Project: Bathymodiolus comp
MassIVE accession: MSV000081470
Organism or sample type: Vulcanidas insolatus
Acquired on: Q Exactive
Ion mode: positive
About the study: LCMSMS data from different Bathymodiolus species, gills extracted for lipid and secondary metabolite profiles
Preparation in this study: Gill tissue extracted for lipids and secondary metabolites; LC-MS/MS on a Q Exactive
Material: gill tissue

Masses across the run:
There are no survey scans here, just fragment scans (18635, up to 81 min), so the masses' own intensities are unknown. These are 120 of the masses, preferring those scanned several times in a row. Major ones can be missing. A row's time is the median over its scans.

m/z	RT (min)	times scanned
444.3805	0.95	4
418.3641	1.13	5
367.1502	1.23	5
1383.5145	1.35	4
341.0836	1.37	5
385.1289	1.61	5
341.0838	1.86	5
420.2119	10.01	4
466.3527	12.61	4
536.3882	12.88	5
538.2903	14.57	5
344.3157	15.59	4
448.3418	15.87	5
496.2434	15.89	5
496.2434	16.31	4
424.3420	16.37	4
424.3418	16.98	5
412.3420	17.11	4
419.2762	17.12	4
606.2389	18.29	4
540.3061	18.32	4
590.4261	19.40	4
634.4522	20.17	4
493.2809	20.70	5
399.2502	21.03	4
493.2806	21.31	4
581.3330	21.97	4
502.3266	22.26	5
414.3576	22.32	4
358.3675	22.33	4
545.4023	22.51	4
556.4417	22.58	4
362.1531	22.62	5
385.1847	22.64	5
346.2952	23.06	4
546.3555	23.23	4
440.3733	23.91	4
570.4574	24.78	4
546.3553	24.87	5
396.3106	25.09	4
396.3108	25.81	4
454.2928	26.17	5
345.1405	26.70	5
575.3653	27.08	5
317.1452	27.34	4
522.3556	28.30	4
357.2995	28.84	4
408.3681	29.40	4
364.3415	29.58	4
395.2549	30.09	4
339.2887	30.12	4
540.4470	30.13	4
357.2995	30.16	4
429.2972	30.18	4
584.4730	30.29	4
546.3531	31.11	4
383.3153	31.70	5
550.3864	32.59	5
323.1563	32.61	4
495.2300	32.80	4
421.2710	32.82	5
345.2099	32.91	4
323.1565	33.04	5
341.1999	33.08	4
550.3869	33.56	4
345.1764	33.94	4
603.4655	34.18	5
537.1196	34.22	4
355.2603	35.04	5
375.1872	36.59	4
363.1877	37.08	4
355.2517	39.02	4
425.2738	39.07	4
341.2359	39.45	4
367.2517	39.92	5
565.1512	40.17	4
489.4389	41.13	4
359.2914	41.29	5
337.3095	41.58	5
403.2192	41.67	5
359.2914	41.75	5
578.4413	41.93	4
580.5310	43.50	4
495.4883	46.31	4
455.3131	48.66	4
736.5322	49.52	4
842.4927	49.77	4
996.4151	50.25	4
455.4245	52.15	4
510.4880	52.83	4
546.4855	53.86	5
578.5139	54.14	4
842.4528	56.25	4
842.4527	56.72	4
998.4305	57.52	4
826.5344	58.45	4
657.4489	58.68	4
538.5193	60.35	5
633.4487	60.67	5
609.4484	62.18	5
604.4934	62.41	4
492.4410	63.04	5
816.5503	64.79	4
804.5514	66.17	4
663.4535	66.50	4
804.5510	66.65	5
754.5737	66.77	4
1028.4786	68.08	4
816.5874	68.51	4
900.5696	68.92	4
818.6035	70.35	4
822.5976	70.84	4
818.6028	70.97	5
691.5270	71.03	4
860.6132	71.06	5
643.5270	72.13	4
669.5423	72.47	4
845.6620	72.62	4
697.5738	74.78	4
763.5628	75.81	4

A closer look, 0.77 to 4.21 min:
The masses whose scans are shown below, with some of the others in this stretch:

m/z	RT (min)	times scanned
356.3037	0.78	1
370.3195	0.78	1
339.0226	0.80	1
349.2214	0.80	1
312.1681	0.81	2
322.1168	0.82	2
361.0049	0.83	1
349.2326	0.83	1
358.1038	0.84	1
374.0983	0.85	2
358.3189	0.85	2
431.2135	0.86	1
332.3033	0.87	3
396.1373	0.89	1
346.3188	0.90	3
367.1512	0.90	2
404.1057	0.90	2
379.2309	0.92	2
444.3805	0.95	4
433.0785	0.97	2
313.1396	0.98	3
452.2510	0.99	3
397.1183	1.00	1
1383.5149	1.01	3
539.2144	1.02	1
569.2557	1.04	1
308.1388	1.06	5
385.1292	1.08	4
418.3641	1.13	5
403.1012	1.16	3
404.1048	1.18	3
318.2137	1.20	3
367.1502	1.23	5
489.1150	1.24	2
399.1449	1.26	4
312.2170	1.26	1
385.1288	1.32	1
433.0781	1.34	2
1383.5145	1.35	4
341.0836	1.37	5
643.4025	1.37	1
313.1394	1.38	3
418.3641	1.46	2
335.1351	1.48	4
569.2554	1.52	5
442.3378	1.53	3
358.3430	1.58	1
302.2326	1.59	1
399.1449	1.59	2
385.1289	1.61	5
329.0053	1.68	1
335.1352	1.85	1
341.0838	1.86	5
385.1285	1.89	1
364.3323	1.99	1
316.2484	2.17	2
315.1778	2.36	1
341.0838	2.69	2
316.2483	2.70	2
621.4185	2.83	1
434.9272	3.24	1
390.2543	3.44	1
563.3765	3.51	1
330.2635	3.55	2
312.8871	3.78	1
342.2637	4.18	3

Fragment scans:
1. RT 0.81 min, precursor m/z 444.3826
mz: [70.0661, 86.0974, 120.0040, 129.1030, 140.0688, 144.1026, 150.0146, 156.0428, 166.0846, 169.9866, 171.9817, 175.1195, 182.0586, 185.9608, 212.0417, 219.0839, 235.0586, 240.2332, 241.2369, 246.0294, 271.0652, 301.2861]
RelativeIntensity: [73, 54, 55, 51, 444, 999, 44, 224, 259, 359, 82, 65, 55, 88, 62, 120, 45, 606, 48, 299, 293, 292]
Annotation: Low-mass fragments fit 144.1026 C7H14NO2+, 129.1030 C6H13N2O+. No formula scored well. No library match.

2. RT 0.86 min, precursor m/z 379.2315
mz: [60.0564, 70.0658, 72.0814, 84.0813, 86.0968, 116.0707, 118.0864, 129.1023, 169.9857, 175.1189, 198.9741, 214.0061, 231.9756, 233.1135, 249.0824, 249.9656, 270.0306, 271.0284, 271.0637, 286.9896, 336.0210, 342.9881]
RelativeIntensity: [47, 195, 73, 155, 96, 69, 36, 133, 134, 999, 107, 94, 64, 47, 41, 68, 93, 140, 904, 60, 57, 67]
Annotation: Low-mass fragments fit 129.1023 C6H13N2O+, 116.0707 C5H10NO2+, 86.0968 C5H12N+, 84.0813 C5H10N+, 72.0814 C4H10N+, 70.0658 C4H8N+. No formula scored well. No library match.

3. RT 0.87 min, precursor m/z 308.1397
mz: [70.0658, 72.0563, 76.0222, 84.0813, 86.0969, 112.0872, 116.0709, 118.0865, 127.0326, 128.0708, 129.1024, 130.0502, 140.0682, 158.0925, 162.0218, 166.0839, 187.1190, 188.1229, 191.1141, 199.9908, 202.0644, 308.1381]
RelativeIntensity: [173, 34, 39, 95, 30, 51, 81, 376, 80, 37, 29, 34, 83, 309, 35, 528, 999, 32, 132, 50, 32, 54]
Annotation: Low-mass fragments fit 158.0925 C6H12N3O2+, 118.0865 C5H12NO2+, 116.0709 C5H10NO2+, 112.0872 C5H10N3+, 84.0813 C5H10N+, 70.0658 C4H8N+. No formula scored well. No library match.

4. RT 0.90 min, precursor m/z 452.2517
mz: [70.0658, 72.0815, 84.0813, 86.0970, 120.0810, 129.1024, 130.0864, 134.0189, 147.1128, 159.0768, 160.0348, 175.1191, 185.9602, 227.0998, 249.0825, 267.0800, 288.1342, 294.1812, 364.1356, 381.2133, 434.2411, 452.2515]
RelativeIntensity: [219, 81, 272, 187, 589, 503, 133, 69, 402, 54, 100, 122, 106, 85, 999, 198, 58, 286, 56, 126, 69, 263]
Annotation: C21H34N5O6+; most likely C21H33N5O6 as [M+H]+. No structure assigned. A better scan would help confirm this.
Assigned peaks:
- 452.2515 C21H34N5O6+ (precursor)
- 434.2411 C21H32N5O5+ (loss of H2O)
- 381.2133 C18H29N4O5+ (loss of C3H5NO)
- 294.1812 C15H24N3O3+ (loss of C6H10N2O3)
- 227.0998 C5H15N4O6+
- 175.1191 C6H15N4O2+
- 159.0768 C6H11N2O3+
- 147.1128 C6H15N2O2+
- 130.0864 C6H12NO2+
- 129.1024 C6H13N2O+
- 120.0810 C8H10N+
- 86.0970 C5H12N+
- 84.0813 C5H10N+
- 72.0815 C4H10N+
- 70.0658 C4H8N+

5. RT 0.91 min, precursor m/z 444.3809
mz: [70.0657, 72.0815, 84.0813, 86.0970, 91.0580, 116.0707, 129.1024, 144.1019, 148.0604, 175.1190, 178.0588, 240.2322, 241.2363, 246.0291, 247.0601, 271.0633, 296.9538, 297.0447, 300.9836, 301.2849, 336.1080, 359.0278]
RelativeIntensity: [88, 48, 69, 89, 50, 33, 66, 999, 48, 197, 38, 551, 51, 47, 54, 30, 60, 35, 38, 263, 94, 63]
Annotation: Low-mass fragments fit 144.1019 C7H14NO2+, 129.1024 C6H13N2O+, 86.0970 C5H12N+, 84.0813 C5H10N+, 70.0657 C4H8N+. No formula scored well. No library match.

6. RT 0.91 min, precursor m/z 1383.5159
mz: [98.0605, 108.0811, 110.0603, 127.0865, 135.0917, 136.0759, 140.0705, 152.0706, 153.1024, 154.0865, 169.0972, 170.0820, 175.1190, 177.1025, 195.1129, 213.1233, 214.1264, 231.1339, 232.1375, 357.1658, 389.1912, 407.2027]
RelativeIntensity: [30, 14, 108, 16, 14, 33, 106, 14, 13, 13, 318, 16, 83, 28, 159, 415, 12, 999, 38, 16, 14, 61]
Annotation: Low-mass fragments fit 140.0705 C7H10NO2+, 110.0603 C6H8NO+. No formula scored well. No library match.

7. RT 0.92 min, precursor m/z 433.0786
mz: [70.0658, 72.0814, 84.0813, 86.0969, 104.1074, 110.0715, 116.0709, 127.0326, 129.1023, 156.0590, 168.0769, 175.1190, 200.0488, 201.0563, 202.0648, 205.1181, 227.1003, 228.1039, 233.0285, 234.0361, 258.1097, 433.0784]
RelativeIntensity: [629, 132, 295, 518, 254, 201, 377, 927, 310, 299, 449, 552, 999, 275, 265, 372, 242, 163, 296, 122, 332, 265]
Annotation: C14H21N6O4S3+; most likely C14H20N6O4S3 as [M+H]+. No structure assigned. A better scan would help confirm this.
Assigned peaks:
- 433.0784 C14H21N6O4S3+ (precursor)
- 258.1097 C11H20N3S2+ (loss of C3HN3O4S)
- 228.1039 C9H16N4OS+•
- 205.1181 C8H17N2O4+
- 202.0648 C7H12N3O2S+
- 200.0488 C7H10N3O2S+
- 175.1190 C6H15N4O2+
- 168.0769 C7H10N3O2+
- 156.0590 C6H10N3S+
- 129.1023 C6H13N2O+
- 127.0326 C5H7N2S+
- 116.0709 C5H10NO2+
- 110.0715 C5H8N3+
- 104.1074 C5H14NO+
- 86.0969 C5H12N+
- 84.0813 C5H10N+
- 72.0814 C4H10N+
- 70.0658 C4H8N+
Candidates for C14H20N6O4S3 [M+H]+, with the chance of each:
- 0.15 Cn1cnc(SSSc2ncn(C)c2CC(N)C(=O)O)c1CC(N)C(=O)O (in silico)
- 0.85 none of these

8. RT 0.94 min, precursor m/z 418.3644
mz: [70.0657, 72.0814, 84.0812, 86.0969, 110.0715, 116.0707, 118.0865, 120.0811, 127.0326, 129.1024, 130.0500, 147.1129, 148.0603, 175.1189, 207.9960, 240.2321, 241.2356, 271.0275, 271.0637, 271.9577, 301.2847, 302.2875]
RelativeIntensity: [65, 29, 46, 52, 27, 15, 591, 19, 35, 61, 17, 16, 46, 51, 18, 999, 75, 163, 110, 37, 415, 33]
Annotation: Low-mass fragments fit 129.1024 C6H13N2O+, 118.0865 C5H12NO2+, 86.0969 C5H12N+, 70.0657 C4H8N+. No formula scored well. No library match.

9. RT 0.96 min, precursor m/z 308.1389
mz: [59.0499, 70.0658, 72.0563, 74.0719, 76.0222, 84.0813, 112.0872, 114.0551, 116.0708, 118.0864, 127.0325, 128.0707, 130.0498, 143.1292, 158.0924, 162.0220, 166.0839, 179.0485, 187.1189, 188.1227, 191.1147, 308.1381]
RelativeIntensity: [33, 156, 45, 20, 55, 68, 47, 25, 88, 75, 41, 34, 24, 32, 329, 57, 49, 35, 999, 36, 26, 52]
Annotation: Low-mass fragments fit 158.0924 C6H12N3O2+, 118.0864 C5H12NO2+, 116.0708 C5H10NO2+, 84.0813 C5H10N+, 70.0658 C4H8N+. No formula scored well. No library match.

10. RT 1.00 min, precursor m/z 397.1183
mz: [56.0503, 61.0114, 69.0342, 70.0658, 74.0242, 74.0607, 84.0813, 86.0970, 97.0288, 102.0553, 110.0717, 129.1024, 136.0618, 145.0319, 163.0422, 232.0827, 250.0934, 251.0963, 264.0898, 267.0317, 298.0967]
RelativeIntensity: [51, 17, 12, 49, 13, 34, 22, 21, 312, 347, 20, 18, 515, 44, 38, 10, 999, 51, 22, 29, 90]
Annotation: Low-mass fragments fit 136.0618 C5H6N5+, 102.0553 C4H8NO2+, 97.0288 C5H5O2+. No formula scored well. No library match.

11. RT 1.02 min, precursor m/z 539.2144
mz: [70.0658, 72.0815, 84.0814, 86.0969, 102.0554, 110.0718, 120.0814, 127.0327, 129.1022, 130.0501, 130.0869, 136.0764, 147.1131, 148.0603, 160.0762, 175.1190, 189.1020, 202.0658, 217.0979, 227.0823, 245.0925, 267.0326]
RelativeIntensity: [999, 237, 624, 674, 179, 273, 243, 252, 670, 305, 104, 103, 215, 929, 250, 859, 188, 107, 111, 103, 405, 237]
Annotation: Low-mass fragments fit 147.1131 C6H15N2O2+, 136.0764 C8H10NO+, 130.0869 C6H12NO2+, 130.0501 C5H8NO3+, 129.1022 C6H13N2O+, 120.0814 C8H10N+, 110.0718 C5H8N3+, 102.0554 C4H8NO2+, 86.0969 C5H12N+, 84.0814 C5H10N+, 72.0815 C4H10N+, 70.0658 C4H8N+. No formula scored well. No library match.

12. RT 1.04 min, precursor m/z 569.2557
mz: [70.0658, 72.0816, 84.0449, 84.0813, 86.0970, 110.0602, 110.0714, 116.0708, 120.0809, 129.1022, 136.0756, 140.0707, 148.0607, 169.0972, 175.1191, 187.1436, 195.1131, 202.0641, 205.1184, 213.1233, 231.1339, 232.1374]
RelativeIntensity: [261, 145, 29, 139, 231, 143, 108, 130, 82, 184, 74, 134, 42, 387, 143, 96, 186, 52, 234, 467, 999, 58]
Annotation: Low-mass fragments fit 140.0707 C7H10NO2+, 136.0756 C8H10NO+, 129.1022 C6H13N2O+, 120.0809 C8H10N+, 116.0708 C5H10NO2+, 110.0714 C5H8N3+, 110.0602 C6H8NO+, 86.0970 C5H12N+, 84.0813 C5H10N+, 72.0816 C4H10N+, 70.0658 C4H8N+. No formula scored well. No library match.

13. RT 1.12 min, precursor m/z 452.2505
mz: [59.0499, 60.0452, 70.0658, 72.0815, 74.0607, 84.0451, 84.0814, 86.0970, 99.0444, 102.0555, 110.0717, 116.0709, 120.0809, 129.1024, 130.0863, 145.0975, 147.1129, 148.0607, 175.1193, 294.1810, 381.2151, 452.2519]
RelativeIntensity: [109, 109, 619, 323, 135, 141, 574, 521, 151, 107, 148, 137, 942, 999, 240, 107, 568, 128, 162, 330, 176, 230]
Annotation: C21H34N5O6+; most likely C21H33N5O6 as [M+H]+. No structure assigned. Class: Polypeptides.
Assigned peaks:
- 452.2519 C21H34N5O6+ (precursor)
- 381.2151 C18H29N4O5+ (loss of C3H5NO)
- 175.1193 C6H15N4O2+
- 148.0607 C5H10NO4+
- 147.1129 C6H15N2O2+
- 145.0975 C6H13N2O2+
- 130.0863 C6H12NO2+
- 129.1024 C6H13N2O+
- 120.0809 C8H10N+
- 116.0709 C5H10NO2+
- 110.0717 C5H8N3+
- 102.0555 C4H8NO2+
- 99.0444 C5H7O2+
- 86.0970 C5H12N+
- 84.0814 C5H10N+
- 84.0451 C4H6NO+
- 74.0607 C3H8NO+
- 72.0815 C4H10N+
- 70.0658 C4H8N+
- 60.0452 C2H6NO+
- 59.0499 C3H7O+

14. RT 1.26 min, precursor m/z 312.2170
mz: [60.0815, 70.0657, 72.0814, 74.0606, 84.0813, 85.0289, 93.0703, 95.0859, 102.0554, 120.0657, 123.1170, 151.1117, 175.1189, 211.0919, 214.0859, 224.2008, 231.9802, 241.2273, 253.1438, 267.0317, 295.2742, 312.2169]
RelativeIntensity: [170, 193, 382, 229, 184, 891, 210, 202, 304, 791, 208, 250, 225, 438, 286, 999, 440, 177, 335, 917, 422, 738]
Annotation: Lipid: CAR 10:2 (C17H29NO4, [M+H]+).
Assigned peaks:
- 312.2169 C17H30NO4+ (precursor)
- 253.1438 C14H21O4+ (loss of C3H9N)
- 224.2008 C14H26NO+ (loss of C3H4O3)
- 151.1117 C10H15O+ (loss of C7H15NO3)
- 123.1170 C9H15+ (loss of C8H15NO4)
- 120.0657 C4H10NO3+ (loss of C13H20O)
- 102.0554 C4H8NO2+
- 95.0859 C7H11+
- 93.0703 C7H9+
- 85.0289 C4H5O2+
- 84.0813 C5H10N+
- 74.0606 C3H8NO+
- 72.0814 C4H10N+
- 70.0657 C4H8N+
- 60.0815 C3H10N+

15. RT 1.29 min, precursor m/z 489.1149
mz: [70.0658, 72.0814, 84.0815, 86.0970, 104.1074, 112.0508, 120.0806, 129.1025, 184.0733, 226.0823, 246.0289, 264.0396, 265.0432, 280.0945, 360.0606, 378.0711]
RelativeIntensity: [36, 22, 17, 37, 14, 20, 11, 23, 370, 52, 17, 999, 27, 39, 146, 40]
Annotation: Level 2: Citicoline | C14H26N4O11P2 | [M+H]+ | n1(C2OC(COP(=O)(O)OP(=O)([O-])OCC[N+](C)(C)C)C(O)C2O)ccc(N)nc1=O. (Nucleosides, nucleotides, and analogues > Pyrimidine nucleotides).
Assigned peaks:
- 360.0606 C12H15N3O8P+
- 246.0289 C7H9N3O5P+
- 226.0823 C9H12N3O4+ from *CC1OC(n2ccc(N)nc2=O)C(O)C1O
- 184.0733 C5H15NO4P+ phosphocholine head group
- 112.0508 C4H6N3O+ from *n1ccc(N)nc1=O
- 104.1074 C5H14NO+ choline
- 86.0970 C5H12N+

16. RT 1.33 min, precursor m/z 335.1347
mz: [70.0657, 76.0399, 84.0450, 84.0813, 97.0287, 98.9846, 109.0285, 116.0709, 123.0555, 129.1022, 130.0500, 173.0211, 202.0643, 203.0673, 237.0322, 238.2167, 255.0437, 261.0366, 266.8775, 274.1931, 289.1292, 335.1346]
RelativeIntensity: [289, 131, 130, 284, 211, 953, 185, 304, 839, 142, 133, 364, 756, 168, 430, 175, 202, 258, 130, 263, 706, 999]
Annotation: Losses from the precursor: CH2O2 to 289.1292. Low-mass fragments fit 130.0500 C5H8NO3+, 129.1022 C6H13N2O+, 123.0555 C6H7N2O+, 116.0709 C5H10NO2+, 109.0285 C6H5O2+, 97.0287 C5H5O2+, 84.0813 C5H10N+, 84.0450 C4H6NO+, 76.0399 C2H6NO2+, 70.0657 C4H8N+. No formula scored well. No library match.

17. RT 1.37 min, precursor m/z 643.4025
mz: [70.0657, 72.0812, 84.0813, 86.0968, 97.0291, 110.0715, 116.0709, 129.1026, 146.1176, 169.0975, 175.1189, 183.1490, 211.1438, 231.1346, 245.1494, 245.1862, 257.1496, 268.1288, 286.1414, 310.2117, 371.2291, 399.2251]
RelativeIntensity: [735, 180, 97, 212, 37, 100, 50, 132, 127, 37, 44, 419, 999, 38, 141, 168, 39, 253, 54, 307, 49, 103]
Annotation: C30H55N6O9+; most likely C30H54N6O9 as [M+H]+. No structure assigned. Class: Polypeptides.
Assigned peaks:
- 399.2251 C18H31N4O6+
- 286.1414 C12H20N3O5+
- 268.1288 C10H16N6O3+•
- 245.1862 C12H25N2O3+
- 183.1490 C10H19N2O+
- 175.1189 C6H15N4O2+
- 146.1176 C7H16NO2+
- 129.1026 C6H13N2O+
- 116.0709 C5H10NO2+
- 110.0715 C5H8N3+
- 86.0968 C5H12N+
- 84.0813 C5H10N+
- 72.0812 C4H10N+
- 70.0657 C4H8N+

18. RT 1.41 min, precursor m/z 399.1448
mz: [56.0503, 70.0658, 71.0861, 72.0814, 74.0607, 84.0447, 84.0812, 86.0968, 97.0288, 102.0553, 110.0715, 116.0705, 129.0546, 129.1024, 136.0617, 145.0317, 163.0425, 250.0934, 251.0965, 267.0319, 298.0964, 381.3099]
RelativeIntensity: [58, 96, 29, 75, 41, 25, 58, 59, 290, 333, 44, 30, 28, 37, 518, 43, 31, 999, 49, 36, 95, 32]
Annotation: [M]+ of C15H23N6O5S: S-adenosyl-L-methionine, C[S+](CCC(N)C(=O)O)CC1OC(n2cnc3c(N)ncnc32)C(O)C1O, or an isomer much like it. Class: 5'-deoxyribonucleosides.
Assigned peaks:
- 250.0934 C10H12N5O3+ (loss of C5H11NO2S)
- 145.0317 C6H9O2S+
- 110.0715 C5H8N3+
- 102.0553 C4H8NO2+
- 97.0288 C5H5O2+
- 86.0968 C5H12N+
- 84.0812 C5H10N+
- 74.0607 C3H8NO+
- 72.0814 C4H10N+
- 70.0658 C4H8N+
- 56.0503 C3H6N+

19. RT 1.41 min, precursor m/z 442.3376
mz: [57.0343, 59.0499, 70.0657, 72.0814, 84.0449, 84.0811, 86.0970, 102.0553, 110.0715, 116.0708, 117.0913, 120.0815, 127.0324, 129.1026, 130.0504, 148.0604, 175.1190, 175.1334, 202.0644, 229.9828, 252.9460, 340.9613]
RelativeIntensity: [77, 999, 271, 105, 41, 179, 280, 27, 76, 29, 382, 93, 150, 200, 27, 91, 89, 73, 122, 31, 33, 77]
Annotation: The ion is C21H48NO8+. Class: Organooxygen compounds.
Assigned peaks:
- 175.1334 C9H19O3+
- 117.0913 C6H13O2+
- 59.0499 C3H7O+
- 57.0343 C3H5O+

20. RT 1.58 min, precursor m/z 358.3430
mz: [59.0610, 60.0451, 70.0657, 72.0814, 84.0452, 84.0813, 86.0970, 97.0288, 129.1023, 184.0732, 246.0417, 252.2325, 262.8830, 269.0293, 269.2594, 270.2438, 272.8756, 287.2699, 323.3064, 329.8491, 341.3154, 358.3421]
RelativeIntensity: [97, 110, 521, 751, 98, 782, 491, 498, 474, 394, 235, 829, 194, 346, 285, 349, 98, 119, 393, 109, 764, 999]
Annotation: Losses from the precursor: H2O + NH3 to 323.3064. Low-mass fragments fit 129.1023 C6H13N2O+, 97.0288 C5H5O2+, 86.0970 C5H12N+, 84.0813 C5H10N+, 72.0814 C4H10N+, 70.0657 C4H8N+, 59.0610 C2H7N2+. No formula scored well. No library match.

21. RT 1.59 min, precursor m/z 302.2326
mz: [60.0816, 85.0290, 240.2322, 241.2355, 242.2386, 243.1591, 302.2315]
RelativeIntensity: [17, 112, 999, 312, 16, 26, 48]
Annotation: Best ion formula, uncertain: C16H32NO4+.
Assigned peaks:
- 302.2315 C16H32NO4+ (precursor)
- 240.2322 C15H30NO+ (loss of CH2O3)
- 85.0290 C4H5O2+
Candidates for C16H31NO4 [M+H]+, with the chance of each:
- 0.14 O-2,6-dimethylheptanoyl-(R)-carnitine, CC(C)CCCC(C)C(=O)OC(CC(=O)[O-])C[N+](C)(C)C
- 0.86 none of these

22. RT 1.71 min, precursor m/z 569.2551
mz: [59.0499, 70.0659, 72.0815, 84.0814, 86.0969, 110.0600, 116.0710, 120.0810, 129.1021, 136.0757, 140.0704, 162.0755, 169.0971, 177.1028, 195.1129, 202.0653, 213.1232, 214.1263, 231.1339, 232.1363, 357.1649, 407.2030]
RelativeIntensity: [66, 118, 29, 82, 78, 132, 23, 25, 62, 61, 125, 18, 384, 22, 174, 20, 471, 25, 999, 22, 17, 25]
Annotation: Low-mass fragments fit 136.0757 C8H10NO+, 110.0600 C6H8NO+, 86.0969 C5H12N+, 84.0814 C5H10N+. No formula scored well. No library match.

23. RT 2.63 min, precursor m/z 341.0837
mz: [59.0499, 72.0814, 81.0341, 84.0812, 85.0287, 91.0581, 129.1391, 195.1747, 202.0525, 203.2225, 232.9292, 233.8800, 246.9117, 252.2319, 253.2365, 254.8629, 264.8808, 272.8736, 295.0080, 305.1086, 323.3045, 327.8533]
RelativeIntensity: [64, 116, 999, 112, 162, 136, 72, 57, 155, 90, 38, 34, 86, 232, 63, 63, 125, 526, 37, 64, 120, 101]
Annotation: Low-mass fragments fit 129.1391 C7H17N2+, 85.0287 C4H5O2+, 84.0812 C5H10N+, 81.0341 C5H5O+, 72.0814 C4H10N+. No formula scored well. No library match.

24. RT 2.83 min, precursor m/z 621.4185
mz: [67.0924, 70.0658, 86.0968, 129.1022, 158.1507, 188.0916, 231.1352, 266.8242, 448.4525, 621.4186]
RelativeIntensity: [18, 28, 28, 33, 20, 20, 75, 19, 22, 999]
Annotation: Low-mass fragments fit 129.1022 C6H13N2O+, 86.0968 C5H12N+, 70.0658 C4H8N+. No formula scored well. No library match.

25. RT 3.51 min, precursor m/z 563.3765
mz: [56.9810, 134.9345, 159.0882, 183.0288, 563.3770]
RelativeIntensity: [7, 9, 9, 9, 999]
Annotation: The ion is C27H56NaO10+. This ion alone may not settle the call.

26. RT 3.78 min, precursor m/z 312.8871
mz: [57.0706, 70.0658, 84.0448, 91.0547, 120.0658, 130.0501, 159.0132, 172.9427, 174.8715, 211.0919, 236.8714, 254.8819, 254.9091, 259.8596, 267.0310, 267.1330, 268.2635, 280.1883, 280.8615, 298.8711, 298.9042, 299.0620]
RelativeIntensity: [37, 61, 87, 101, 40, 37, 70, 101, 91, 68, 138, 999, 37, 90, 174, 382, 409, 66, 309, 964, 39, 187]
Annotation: Losses from the precursor: CH4O to 280.8615. Low-mass fragments fit 91.0547 C7H7+, 84.0448 C4H6NO+, 70.0658 C4H8N+. No formula scored well. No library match.

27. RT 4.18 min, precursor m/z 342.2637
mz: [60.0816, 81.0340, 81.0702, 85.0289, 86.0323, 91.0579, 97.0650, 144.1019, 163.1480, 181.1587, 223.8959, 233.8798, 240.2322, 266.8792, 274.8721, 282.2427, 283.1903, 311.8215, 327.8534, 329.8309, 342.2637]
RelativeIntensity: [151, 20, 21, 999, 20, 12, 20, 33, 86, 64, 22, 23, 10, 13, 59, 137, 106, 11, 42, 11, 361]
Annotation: [M+H]+ of CAR 12:1, C19H35NO4 (rule-based lipid annotation). Double-bond position and branching are not determined.
Assigned peaks:
- 342.2637 C19H36NO4+ (precursor)
- 283.1903 C16H27O4+ (loss of C3H9N)
- 282.2427 C17H32NO2+ (loss of C2H4O2)
- 181.1587 C12H21O+ (loss of C7H15NO3)
- 163.1480 C12H19+ (loss of C7H17NO4)
- 85.0289 C4H5O2+
- 60.0816 C3H10N+

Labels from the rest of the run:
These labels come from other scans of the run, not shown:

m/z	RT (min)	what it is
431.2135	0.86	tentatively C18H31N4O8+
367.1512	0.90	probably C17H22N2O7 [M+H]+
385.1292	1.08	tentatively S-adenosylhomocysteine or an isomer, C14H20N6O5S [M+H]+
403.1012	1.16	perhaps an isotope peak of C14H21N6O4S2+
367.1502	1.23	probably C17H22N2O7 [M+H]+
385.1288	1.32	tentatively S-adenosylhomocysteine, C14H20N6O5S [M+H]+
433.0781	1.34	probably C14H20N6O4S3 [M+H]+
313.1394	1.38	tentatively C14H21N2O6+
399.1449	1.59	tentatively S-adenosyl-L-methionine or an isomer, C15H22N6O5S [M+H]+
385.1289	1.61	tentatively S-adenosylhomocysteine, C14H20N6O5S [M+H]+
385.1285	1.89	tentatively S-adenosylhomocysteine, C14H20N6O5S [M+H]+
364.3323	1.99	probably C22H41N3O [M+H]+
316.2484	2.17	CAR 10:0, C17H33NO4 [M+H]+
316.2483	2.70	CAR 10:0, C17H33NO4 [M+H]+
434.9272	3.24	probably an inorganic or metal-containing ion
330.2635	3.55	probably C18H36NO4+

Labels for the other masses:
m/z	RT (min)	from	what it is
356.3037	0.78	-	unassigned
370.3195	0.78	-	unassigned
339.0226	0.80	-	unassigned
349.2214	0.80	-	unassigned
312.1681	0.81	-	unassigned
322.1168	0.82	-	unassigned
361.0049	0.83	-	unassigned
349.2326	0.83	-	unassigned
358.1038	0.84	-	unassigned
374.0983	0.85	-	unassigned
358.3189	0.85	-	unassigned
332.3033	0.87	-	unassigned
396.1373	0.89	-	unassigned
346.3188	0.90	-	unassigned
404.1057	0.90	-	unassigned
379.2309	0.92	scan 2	unassigned
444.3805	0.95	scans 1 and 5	unassigned
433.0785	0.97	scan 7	probably C14H20N6O4S3 [M+H]+
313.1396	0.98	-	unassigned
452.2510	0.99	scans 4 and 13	probably C21H33N5O6 [M+H]+
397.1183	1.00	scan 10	unassigned
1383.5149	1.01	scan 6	unassigned
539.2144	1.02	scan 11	unassigned
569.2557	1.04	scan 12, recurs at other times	unassigned (perhaps background, or a peak's tail)
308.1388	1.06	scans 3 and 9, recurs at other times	unassigned (perhaps background, or a peak's tail)
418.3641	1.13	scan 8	unassigned
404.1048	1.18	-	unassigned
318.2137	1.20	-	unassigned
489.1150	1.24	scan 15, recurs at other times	putatively Citicoline, C14H26N4O11P2 [M+H]+ (perhaps background, or a peak's tail)
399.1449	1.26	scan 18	S-adenosyl-L-methionine or an isomer, C15H23N6O5S [M]+
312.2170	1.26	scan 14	CAR 10:2, C17H29NO4 [M+H]+
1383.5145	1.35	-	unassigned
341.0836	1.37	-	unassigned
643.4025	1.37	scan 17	probably C30H54N6O9 [M+H]+
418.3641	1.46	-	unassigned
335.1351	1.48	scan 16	unassigned
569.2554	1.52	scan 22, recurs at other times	unassigned (perhaps background, or a peak's tail)
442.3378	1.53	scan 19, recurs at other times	C21H48NO8+ (perhaps background, or a peak's tail)
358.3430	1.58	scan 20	unassigned
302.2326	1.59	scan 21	tentatively C16H32NO4+
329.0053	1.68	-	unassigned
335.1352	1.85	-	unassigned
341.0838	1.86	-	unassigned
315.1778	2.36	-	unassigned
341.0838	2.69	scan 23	unassigned
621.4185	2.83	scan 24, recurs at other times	unassigned (perhaps background, or a peak's tail)
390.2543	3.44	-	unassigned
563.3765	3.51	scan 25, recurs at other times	probably C27H56NaO10+ (perhaps background, or a peak's tail)
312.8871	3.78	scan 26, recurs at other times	unassigned (perhaps background, or a peak's tail)
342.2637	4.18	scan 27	CAR 12:1, C19H35NO4 [M+H]+